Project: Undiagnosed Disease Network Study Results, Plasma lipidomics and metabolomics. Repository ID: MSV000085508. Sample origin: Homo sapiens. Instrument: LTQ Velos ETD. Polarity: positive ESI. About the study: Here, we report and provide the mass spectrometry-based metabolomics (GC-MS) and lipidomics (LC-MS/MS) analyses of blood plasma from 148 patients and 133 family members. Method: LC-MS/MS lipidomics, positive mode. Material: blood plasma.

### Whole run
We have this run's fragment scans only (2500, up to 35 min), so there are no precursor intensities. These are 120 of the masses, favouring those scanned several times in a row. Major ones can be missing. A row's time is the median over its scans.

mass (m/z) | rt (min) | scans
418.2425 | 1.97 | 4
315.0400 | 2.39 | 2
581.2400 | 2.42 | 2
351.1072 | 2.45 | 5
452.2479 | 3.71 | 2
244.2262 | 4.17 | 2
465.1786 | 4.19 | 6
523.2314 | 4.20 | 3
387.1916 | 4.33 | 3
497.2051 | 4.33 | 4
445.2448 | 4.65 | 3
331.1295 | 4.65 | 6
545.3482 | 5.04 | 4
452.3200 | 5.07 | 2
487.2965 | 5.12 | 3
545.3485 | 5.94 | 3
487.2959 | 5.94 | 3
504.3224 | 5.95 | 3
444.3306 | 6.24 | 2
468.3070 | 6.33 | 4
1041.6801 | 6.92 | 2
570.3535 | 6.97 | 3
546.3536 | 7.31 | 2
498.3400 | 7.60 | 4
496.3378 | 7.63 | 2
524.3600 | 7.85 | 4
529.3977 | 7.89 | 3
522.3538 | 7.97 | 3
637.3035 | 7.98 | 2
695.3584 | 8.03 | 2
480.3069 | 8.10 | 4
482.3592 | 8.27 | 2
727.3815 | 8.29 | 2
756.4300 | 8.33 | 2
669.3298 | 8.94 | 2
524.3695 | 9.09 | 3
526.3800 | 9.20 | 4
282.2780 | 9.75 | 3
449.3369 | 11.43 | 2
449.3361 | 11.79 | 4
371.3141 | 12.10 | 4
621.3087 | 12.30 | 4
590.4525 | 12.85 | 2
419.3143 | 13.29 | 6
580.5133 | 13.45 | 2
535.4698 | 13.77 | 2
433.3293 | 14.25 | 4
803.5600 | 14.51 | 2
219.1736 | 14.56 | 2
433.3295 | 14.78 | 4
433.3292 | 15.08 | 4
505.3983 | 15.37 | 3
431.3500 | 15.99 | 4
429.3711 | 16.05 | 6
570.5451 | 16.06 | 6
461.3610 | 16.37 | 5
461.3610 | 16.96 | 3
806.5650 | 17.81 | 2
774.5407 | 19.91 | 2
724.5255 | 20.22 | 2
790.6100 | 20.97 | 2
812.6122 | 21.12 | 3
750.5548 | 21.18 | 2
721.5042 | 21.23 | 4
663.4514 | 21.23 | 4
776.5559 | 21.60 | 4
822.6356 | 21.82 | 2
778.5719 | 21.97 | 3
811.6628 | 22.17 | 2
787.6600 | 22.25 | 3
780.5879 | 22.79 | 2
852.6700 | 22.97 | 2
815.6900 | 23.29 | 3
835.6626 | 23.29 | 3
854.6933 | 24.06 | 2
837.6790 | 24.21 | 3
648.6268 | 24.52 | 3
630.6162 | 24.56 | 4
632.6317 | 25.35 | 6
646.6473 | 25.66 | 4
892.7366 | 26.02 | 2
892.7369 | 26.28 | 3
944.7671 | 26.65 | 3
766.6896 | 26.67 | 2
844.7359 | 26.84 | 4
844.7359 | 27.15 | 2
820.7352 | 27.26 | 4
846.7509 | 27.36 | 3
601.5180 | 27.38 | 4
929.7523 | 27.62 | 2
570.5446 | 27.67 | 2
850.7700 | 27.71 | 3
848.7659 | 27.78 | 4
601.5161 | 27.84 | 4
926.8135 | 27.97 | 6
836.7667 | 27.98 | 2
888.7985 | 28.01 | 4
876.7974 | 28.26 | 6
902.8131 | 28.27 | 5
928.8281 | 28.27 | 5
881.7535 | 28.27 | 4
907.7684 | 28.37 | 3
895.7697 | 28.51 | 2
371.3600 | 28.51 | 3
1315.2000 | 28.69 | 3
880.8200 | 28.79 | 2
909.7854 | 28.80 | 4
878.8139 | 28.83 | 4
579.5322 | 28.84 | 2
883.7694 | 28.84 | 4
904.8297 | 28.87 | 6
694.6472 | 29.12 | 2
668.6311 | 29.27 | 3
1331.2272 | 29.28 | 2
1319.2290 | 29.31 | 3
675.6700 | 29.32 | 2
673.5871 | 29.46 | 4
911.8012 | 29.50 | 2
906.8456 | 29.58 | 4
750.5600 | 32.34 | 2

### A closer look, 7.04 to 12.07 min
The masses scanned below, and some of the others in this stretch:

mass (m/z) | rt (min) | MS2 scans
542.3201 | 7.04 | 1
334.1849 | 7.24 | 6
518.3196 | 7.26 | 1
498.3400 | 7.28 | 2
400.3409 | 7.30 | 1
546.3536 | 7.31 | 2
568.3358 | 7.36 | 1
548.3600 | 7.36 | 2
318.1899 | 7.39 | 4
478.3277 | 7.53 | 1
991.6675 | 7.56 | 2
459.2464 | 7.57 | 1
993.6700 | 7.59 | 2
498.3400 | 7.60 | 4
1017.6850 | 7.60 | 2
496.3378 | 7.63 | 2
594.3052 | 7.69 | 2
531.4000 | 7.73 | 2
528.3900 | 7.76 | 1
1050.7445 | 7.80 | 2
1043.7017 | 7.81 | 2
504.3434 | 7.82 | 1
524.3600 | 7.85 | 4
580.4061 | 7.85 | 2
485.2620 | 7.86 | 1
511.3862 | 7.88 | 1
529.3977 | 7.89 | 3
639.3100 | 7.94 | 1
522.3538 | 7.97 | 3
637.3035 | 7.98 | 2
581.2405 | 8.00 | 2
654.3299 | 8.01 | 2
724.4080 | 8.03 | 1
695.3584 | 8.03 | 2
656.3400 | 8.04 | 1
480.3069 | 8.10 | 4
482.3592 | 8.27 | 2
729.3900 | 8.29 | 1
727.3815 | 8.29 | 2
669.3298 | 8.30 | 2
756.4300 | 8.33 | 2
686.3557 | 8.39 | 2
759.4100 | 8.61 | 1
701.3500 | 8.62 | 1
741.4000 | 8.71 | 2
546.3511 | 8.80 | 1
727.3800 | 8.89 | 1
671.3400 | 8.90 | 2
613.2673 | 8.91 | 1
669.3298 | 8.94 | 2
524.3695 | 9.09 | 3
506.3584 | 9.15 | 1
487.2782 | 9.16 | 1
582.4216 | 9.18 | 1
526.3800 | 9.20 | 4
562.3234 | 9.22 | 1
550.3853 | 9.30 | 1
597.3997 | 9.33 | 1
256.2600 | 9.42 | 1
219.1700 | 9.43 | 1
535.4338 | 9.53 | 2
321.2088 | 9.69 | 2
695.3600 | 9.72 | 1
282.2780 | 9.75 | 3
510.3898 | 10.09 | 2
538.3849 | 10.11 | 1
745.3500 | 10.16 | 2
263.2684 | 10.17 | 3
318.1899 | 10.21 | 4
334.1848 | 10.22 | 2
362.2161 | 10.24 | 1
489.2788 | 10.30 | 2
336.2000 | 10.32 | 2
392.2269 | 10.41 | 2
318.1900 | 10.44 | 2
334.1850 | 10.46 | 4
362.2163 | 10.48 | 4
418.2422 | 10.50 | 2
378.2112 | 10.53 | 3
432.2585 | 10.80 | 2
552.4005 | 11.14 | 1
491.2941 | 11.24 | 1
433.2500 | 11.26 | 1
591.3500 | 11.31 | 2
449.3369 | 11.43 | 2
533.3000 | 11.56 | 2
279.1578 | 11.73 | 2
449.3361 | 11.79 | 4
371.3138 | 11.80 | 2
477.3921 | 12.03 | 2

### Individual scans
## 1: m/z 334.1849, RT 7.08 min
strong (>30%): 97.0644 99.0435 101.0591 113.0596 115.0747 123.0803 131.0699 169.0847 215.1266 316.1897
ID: Ion C15H28NO7+, likely [M+NH4]+ of C15H24O7; structure open. A better scan would help confirm this.
Assigned peaks:
- 97.0644 = C6H9O+
- 99.0435 = C5H7O2+
- 101.0591 = C5H9O2+
- 113.0596 = C6H9O2+
- 115.0747 = C6H11O2+
- 123.0803 = C8H11O+
- 131.0699 = C6H11O3+
- 169.0847 = C9H13O3+
- 215.1266 = C11H19O4+

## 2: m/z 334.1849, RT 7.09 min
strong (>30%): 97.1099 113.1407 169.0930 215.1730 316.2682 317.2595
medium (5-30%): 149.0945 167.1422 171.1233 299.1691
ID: Ion formula C15H28NO7+; adduct and structure open. A better scan would help confirm this.

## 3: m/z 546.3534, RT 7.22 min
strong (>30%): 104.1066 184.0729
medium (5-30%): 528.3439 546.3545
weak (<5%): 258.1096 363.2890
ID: Level 3: LPC 20:3 | C28H52NO7P | [M+H]+.
Assigned peaks:
- 104.1066 = C5H14NO+
- 184.0729 = C5H15NO4P+
- 528.3439 = C28H51NO6P+ loss of H2O
- 546.3545 = C28H53NO7P+ precursor

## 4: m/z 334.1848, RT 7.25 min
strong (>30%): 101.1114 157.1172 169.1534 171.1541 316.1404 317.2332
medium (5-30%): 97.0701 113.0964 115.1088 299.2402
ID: Ion formula C15H28NO7+; adduct and structure open. A better scan would help confirm this. Some main peaks are unassigned, so the spectrum may be mixed.

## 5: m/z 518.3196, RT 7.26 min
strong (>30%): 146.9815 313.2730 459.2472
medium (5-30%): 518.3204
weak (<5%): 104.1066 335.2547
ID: Tentatively the lipid LPC 16:0 (C24H50NO7P, [M+Na]+).
Assigned peaks:
- 146.9815 = C2H5NaO4P+
- 313.2730 = C19H37O3+
- 459.2472 = C21H41NaO7P+ loss of C3H9N
- 518.3204 = C24H50NNaO7P+ precursor

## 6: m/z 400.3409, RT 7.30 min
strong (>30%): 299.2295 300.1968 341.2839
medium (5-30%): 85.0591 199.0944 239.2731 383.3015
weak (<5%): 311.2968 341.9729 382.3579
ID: Tentative composition C23H46NO4+. Some main peaks are unassigned, so the spectrum may be mixed.

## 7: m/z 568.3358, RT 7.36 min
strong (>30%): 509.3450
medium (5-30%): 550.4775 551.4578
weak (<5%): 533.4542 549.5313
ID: Comes out with scan 3, and the two masses fit one molecule, C28H52NO7P, as [M+H]+ there and [M+Na]+ here. So this ion is probably C28H52NNaO7P+.

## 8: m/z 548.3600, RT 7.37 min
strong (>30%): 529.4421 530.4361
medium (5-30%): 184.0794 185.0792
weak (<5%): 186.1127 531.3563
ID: Tentative composition C28H53NO7P+. What was isolated is the M+2 isotope of that ion.

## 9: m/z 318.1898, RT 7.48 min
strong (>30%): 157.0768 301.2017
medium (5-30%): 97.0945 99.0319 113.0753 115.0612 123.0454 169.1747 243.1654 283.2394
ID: Ion formula C15H28NO6+; adduct and structure open. A better scan would help confirm this. Some main peaks are unassigned, so the spectrum may be mixed.

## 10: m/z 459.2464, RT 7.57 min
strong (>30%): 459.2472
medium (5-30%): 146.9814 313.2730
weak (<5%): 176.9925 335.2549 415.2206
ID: Tentatively C=COP(=O)(O)OCC(O)COC(=O)CCCCCCCCCCCCCCC or a related isomer (C21H41O7P, [M+Na]+). Likely class: Glycerophospholipids.
Assigned peaks:
- 146.9814 = C2H5NaO4P+
- 313.2730 = C19H37O3+
- 415.2206 = C19H37NaO6P+ loss of C2H4O
- 459.2472 = C21H41NaO7P+ precursor
Structure candidates for C21H41O7P [M+Na]+, most likely first:
- C=COP(=O)(O)OCC(O)COC(=O)CCCCCCCCCCCCCCC: 25%
- CCCCCCCCCCCCCCCC(=O)OCC(O)COP1(=O)OCCO1 (in silico): 10%
- other: 65%

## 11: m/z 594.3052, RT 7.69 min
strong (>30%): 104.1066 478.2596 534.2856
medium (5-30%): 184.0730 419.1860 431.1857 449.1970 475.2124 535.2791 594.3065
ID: Neutral losses: C2H4O2 to 534.2856. Small ions: 104.1066 C5H14NO+. Often a marker: 104.1066 (choline); isomers are possible. No confident formula. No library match.

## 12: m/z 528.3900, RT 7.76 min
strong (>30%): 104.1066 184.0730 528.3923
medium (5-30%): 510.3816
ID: Small ions: 104.1066 C5H14NO+. Often a marker: 104.1066 (choline); isomers are possible. Tentative formulas, best first: C28H55N3O4P+, score 0.12. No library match.

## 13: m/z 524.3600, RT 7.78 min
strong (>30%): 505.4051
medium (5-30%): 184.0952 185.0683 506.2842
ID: Ion formula C26H53NO7P+; adduct and structure open. What was isolated is the M+2 isotope of that ion.

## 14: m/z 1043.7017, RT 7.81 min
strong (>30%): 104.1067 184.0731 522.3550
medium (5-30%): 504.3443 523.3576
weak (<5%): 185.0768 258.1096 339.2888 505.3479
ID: Ion formula C52H105N2O14P2+; adduct and structure open. Likely class: Glycerophospholipids.
Assigned peaks:
- 104.1067 = C5H14NO+
- 184.0731 = C5H15NO4P+

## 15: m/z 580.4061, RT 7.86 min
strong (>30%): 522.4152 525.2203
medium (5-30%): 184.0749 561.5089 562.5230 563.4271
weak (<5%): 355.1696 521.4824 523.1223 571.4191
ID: Tentative composition C28H59N3O7P+. A better scan would help confirm this.
Assigned peaks:
- 184.0749 = C12H10NO+

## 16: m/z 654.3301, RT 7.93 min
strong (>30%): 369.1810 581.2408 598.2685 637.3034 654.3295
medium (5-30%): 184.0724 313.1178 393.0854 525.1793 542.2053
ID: Tentative composition C33H54NO8P2+. A better scan would help confirm this.
Assigned peaks:
- 184.0724 = C5H15NO4P+
- 369.1810 = C19H30O5P+
- 393.0854 = C15H23O8P2+
- 525.1793 = C25H35O8P2+
- 542.2053 = C25H38NO8P2+
- 581.2408 = C29H43O8P2+ loss of C4H11N
- 598.2685 = C29H46NO8P2+ loss of C4H8
- 637.3034 = C33H51O8P2+ loss of NH3
- 654.3295 = C33H54NO8P2+ precursor

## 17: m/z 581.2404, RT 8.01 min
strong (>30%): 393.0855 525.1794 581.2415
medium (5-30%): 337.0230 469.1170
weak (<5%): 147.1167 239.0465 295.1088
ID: Neutral losses: C4H8 to 525.1794. Small ions: 147.1167 C11H15+. Tentative formulas, best first: C29H43O8P2+, score 0.28. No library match.

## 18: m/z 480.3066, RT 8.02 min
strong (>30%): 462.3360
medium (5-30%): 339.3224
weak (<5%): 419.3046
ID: Tentative composition C23H47NO7P+. A better scan would help confirm this. Some main peaks are unassigned, so the spectrum may be mixed.

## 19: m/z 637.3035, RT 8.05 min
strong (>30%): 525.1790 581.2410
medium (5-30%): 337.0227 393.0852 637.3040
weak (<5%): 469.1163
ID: Tentative composition C33H51O8P2+. Another ion of the same compound would help confirm this.
Assigned peaks:
- 337.0227 = C11H15O8P2+
- 393.0852 = C15H23O8P2+
- 525.1790 = C25H35O8P2+
- 581.2410 = C29H43O8P2+ loss of C4H8
- 637.3040 = C33H51O8P2+ precursor

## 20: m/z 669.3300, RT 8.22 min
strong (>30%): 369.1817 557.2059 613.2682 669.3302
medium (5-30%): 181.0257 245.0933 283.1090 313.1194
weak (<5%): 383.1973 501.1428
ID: Neutral losses: C4H8 to 613.2682. Tentative formulas, best first: C34H55O9P2+, score 0.09. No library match.

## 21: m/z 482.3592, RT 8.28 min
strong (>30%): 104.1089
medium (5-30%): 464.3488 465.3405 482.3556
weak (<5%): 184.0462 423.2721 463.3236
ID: Ion formula C24H53NO6P+; adduct and structure open. A better scan would help confirm this. Some main peaks are unassigned, so the spectrum may be mixed.

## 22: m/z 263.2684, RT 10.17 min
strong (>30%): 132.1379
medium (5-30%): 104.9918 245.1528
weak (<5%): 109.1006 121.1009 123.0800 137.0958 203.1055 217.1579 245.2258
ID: Tentative composition C14H35N2O2+.
Assigned peaks:
- 132.1379 = C7H18NO+

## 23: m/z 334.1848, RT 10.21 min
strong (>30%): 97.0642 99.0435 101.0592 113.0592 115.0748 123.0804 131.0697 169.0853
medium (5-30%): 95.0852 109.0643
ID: Tentative composition C15H28NO7+. The call may need more than this one scan.
Assigned peaks:
- 95.0852 = C7H11+
- 97.0642 = C6H9O+
- 99.0435 = C5H7O2+
- 101.0592 = C5H9O2+
- 109.0643 = C7H9O+
- 113.0592 = C6H9O2+
- 115.0748 = C6H11O2+
- 123.0804 = C8H11O+
- 131.0697 = C6H11O3+
- 169.0853 = C9H13O3+

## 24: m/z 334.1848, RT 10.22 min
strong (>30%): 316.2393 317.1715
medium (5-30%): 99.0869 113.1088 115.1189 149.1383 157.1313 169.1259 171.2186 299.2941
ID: No confident formula. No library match.

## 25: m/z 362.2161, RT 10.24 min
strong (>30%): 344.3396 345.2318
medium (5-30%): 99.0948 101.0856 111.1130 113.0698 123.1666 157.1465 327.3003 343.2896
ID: Ion formula C17H32NO7+; adduct and structure open. A better scan would help confirm this. Some main peaks are unassigned, so the spectrum may be mixed.

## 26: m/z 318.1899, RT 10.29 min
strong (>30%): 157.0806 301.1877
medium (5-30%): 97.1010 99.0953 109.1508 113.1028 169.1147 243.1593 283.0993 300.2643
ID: Ion formula C15H28NO6+; adduct and structure open. A better scan would help confirm this.
Assigned peaks:
- 97.1010 = C7H13+
- 243.1593 = C13H23O4+ loss of C2H5NO2

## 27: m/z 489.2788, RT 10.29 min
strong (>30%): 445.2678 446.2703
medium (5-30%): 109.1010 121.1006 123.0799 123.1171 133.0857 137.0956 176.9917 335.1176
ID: Small ions: 137.0956 C9H13O+, 133.0857 C6H13O3+, 123.1171 C9H15+, 123.0799 C8H11O+, 121.1006 C9H13+, 109.1010 C8H13+. No confident formula. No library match.

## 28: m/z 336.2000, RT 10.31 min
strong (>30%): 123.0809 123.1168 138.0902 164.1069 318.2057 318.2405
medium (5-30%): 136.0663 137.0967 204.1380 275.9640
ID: Tentative composition C15H30NO7+. Another ion of the same compound would help confirm this.

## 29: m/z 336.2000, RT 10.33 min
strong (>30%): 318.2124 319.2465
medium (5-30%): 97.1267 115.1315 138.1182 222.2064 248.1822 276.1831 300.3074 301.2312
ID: No confident formula. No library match.

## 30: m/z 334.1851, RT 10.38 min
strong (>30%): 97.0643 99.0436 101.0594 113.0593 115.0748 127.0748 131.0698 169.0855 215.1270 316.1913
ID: Tentative composition C15H28NO7+. The call may need more than this one scan.
Assigned peaks:
- 97.0643 = C6H9O+
- 99.0436 = C5H7O2+
- 101.0594 = C5H9O2+
- 113.0593 = C6H9O2+
- 115.0748 = C6H11O2+
- 127.0748 = C7H11O2+
- 131.0698 = C6H11O3+
- 169.0855 = C9H13O3+
- 215.1270 = C11H19O4+

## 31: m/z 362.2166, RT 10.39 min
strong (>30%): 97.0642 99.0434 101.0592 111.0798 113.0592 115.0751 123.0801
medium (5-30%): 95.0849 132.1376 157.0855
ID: Ion C17H32NO7+, likely [M+NH4]+ of C17H28O7; structure open.
Assigned peaks:
- 95.0849 = C7H11+
- 97.0642 = C6H9O+
- 99.0434 = C5H7O2+
- 101.0592 = C5H9O2+
- 111.0798 = C7H11O+
- 113.0592 = C6H9O2+
- 115.0751 = C6H11O2+
- 123.0801 = C8H11O+
- 157.0855 = C8H13O3+

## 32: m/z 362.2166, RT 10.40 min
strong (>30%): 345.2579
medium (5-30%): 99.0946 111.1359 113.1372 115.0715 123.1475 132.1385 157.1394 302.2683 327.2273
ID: Ion formula C17H32NO7+; adduct and structure open. A better scan would help confirm this. Some main peaks are unassigned, so the spectrum may be mixed.

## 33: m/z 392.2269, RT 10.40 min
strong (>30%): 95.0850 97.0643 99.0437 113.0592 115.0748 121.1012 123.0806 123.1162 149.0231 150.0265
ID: Tentative composition C18H34NO8+. A better scan would help confirm this.
Assigned peaks:
- 95.0850 = C7H11+
- 97.0643 = C6H9O+
- 99.0437 = C5H7O2+
- 113.0592 = C6H9O2+
- 115.0748 = C6H11O2+
- 121.1012 = C9H13+
- 123.0806 = C8H11O+
- 123.1162 = C9H15+
- 149.0231 = C8H5O3+

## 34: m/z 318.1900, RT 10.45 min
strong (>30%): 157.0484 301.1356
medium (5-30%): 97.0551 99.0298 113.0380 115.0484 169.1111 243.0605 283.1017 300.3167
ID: Ion formula C15H28NO6+; adduct and structure open. A better scan would help confirm this. Some main peaks are unassigned, so the spectrum may be mixed.

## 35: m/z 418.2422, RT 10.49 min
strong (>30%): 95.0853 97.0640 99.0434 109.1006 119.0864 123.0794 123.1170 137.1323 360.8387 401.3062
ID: Small ions: 137.1323 C10H17+, 123.1170 C9H15+, 109.1006 C8H13+, 99.0434 C5H7O2+, 95.0853 C7H11+. No confident formula. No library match.

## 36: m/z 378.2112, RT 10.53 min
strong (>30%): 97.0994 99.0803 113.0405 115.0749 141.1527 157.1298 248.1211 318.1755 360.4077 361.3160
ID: Small ions: 115.0749 C6H11O2+, 99.0803 C6H11O+. No confident formula. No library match.

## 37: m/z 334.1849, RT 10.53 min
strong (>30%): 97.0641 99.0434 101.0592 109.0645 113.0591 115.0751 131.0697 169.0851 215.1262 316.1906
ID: Tentative composition C15H28NO7+. The call may need more than this one scan.
Assigned peaks:
- 97.0641 = C6H9O+
- 99.0434 = C5H7O2+
- 101.0592 = C5H9O2+
- 109.0645 = C7H9O+
- 113.0591 = C6H9O2+
- 115.0751 = C6H11O2+
- 131.0697 = C6H11O3+
- 169.0851 = C9H13O3+
- 215.1262 = C11H19O4+

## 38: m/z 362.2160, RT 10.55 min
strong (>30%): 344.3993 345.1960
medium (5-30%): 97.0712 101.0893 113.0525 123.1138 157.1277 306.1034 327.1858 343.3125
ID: Ion formula C17H32NO7+; adduct and structure open. A better scan would help confirm this. Some main peaks are unassigned, so the spectrum may be mixed.

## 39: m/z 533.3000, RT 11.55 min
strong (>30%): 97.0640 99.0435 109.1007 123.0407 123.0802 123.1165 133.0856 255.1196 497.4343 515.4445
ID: Small ions: 133.0856 C6H13O3+, 123.1165 C9H15+, 123.0802 C8H11O+, 109.1007 C8H13+, 99.0435 C5H7O2+. Often a marker: 133.0856 (polyethylene glycol unit); isomers are possible. No confident formula. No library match.

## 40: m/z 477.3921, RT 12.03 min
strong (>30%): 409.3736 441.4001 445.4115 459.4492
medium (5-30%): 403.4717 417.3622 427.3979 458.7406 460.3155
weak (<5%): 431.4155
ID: Ion formula C30H53O4+; adduct and structure open. A better scan would help confirm this. Some main peaks are unassigned, so the spectrum may be mixed.

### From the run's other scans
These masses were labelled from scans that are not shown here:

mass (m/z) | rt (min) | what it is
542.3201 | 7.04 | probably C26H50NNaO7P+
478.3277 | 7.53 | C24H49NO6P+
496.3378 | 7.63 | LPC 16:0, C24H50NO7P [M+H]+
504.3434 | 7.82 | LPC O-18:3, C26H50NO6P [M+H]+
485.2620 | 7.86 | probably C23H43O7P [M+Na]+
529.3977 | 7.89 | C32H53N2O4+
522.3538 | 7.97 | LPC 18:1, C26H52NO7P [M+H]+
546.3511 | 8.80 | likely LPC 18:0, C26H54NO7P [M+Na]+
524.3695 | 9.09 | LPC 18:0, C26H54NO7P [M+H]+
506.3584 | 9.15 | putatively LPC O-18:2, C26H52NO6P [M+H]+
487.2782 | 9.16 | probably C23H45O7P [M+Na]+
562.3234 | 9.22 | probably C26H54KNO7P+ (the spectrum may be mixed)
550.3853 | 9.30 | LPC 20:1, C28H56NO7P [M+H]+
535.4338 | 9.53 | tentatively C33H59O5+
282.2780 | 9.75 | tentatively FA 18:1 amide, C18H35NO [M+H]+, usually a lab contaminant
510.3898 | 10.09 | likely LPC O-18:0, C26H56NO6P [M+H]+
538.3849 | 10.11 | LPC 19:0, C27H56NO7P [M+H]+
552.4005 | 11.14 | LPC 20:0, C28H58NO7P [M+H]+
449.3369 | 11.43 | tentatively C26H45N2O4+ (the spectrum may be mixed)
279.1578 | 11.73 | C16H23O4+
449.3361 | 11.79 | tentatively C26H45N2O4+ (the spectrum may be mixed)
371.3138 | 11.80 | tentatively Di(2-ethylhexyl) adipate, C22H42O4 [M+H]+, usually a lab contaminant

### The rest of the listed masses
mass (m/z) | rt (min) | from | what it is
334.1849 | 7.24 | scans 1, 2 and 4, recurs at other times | probably C15H24O7 [M+NH4]+ (perhaps background, or a peak's tail)
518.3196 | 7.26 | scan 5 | tentatively LPC 16:0, C24H50NO7P [M+Na]+
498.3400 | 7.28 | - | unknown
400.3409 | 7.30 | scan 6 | tentatively C23H46NO4+ (the spectrum may be mixed)
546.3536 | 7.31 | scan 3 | LPC 20:3, C28H52NO7P [M+H]+
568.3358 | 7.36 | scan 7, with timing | probably [M+Na]+ of the molecule that gives 546.3536 (LPC 20:3)
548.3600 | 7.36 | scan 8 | perhaps an isotope peak of C28H53NO7P+
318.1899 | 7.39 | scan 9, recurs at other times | probably C15H28NO6+ (the spectrum may be mixed) (perhaps background, or a peak's tail)
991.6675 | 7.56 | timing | probably [2M+H]+ of the molecule that gives 496.3378 (LPC 16:0)
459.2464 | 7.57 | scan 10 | tentatively C=COP(=O)(O)OCC(O)COC(=O)CCCCCCCCCCCCCCC or an isomer, C21H41O7P [M+Na]+
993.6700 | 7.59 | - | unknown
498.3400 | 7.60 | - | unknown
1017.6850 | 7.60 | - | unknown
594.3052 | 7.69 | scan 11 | unknown
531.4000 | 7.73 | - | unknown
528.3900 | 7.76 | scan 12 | unknown
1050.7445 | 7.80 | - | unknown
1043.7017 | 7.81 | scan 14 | C52H105N2O14P2+
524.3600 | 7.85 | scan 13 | perhaps an isotope peak of C26H53NO7P+
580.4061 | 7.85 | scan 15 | tentatively C28H59N3O7P+
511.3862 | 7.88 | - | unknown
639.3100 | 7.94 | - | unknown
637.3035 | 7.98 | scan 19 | tentatively C33H51O8P2+
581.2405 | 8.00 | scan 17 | unknown
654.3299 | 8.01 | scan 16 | tentatively C33H54NO8P2+
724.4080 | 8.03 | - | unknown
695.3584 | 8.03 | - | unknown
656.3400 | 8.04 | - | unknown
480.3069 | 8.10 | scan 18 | tentatively C23H47NO7P+ (the spectrum may be mixed)
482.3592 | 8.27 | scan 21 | probably C24H53NO6P+ (the spectrum may be mixed)
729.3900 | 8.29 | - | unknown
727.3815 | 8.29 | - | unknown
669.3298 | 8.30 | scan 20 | unknown
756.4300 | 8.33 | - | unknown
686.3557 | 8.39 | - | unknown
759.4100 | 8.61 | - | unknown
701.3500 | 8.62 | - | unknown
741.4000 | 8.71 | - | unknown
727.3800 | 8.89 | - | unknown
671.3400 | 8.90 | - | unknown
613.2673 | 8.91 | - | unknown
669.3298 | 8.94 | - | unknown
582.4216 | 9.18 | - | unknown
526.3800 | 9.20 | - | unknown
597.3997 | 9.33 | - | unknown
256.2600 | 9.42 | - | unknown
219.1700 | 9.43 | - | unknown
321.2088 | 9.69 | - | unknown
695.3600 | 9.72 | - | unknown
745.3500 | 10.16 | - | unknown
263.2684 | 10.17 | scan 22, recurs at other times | tentatively C14H35N2O2+ (perhaps background, or a peak's tail)
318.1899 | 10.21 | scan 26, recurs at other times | probably C15H28NO6+ (perhaps background, or a peak's tail)
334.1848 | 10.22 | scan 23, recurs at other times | tentatively C15H28NO7+ (perhaps background, or a peak's tail)
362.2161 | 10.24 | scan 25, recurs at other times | probably C17H32NO7+ (the spectrum may be mixed) (perhaps background, or a peak's tail)
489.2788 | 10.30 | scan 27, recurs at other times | unknown (perhaps background, or a peak's tail)
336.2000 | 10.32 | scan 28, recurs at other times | tentatively C15H30NO7+ (perhaps background, or a peak's tail)
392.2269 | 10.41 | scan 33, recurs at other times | tentatively C18H34NO8+ (perhaps background, or a peak's tail)
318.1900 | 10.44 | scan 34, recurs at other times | probably C15H28NO6+ (the spectrum may be mixed) (perhaps background, or a peak's tail)
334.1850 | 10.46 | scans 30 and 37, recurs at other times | tentatively C15H28NO7+ (perhaps background, or a peak's tail)
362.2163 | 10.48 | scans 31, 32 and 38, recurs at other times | probably C17H28O7 [M+NH4]+ (perhaps background, or a peak's tail)
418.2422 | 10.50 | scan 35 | unknown
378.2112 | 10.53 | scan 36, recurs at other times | unknown (perhaps background, or a peak's tail)
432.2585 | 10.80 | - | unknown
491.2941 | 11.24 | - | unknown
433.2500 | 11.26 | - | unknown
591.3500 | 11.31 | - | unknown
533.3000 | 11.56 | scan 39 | unknown
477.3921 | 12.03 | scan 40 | probably C30H53O4+ (the spectrum may be mixed)

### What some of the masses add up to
- At 7.31 min, 2 masses probably come from one molecule, LPC 20:3 (C28H52NO7P): 546.3536 [M+H]+ and 568.3358 [M+Na]+.
- At 7.63 min, 2 masses probably come from one molecule, LPC 16:0 (C24H50NO7P): 496.3378 [M+H]+ and 991.6675 [2M+H]+.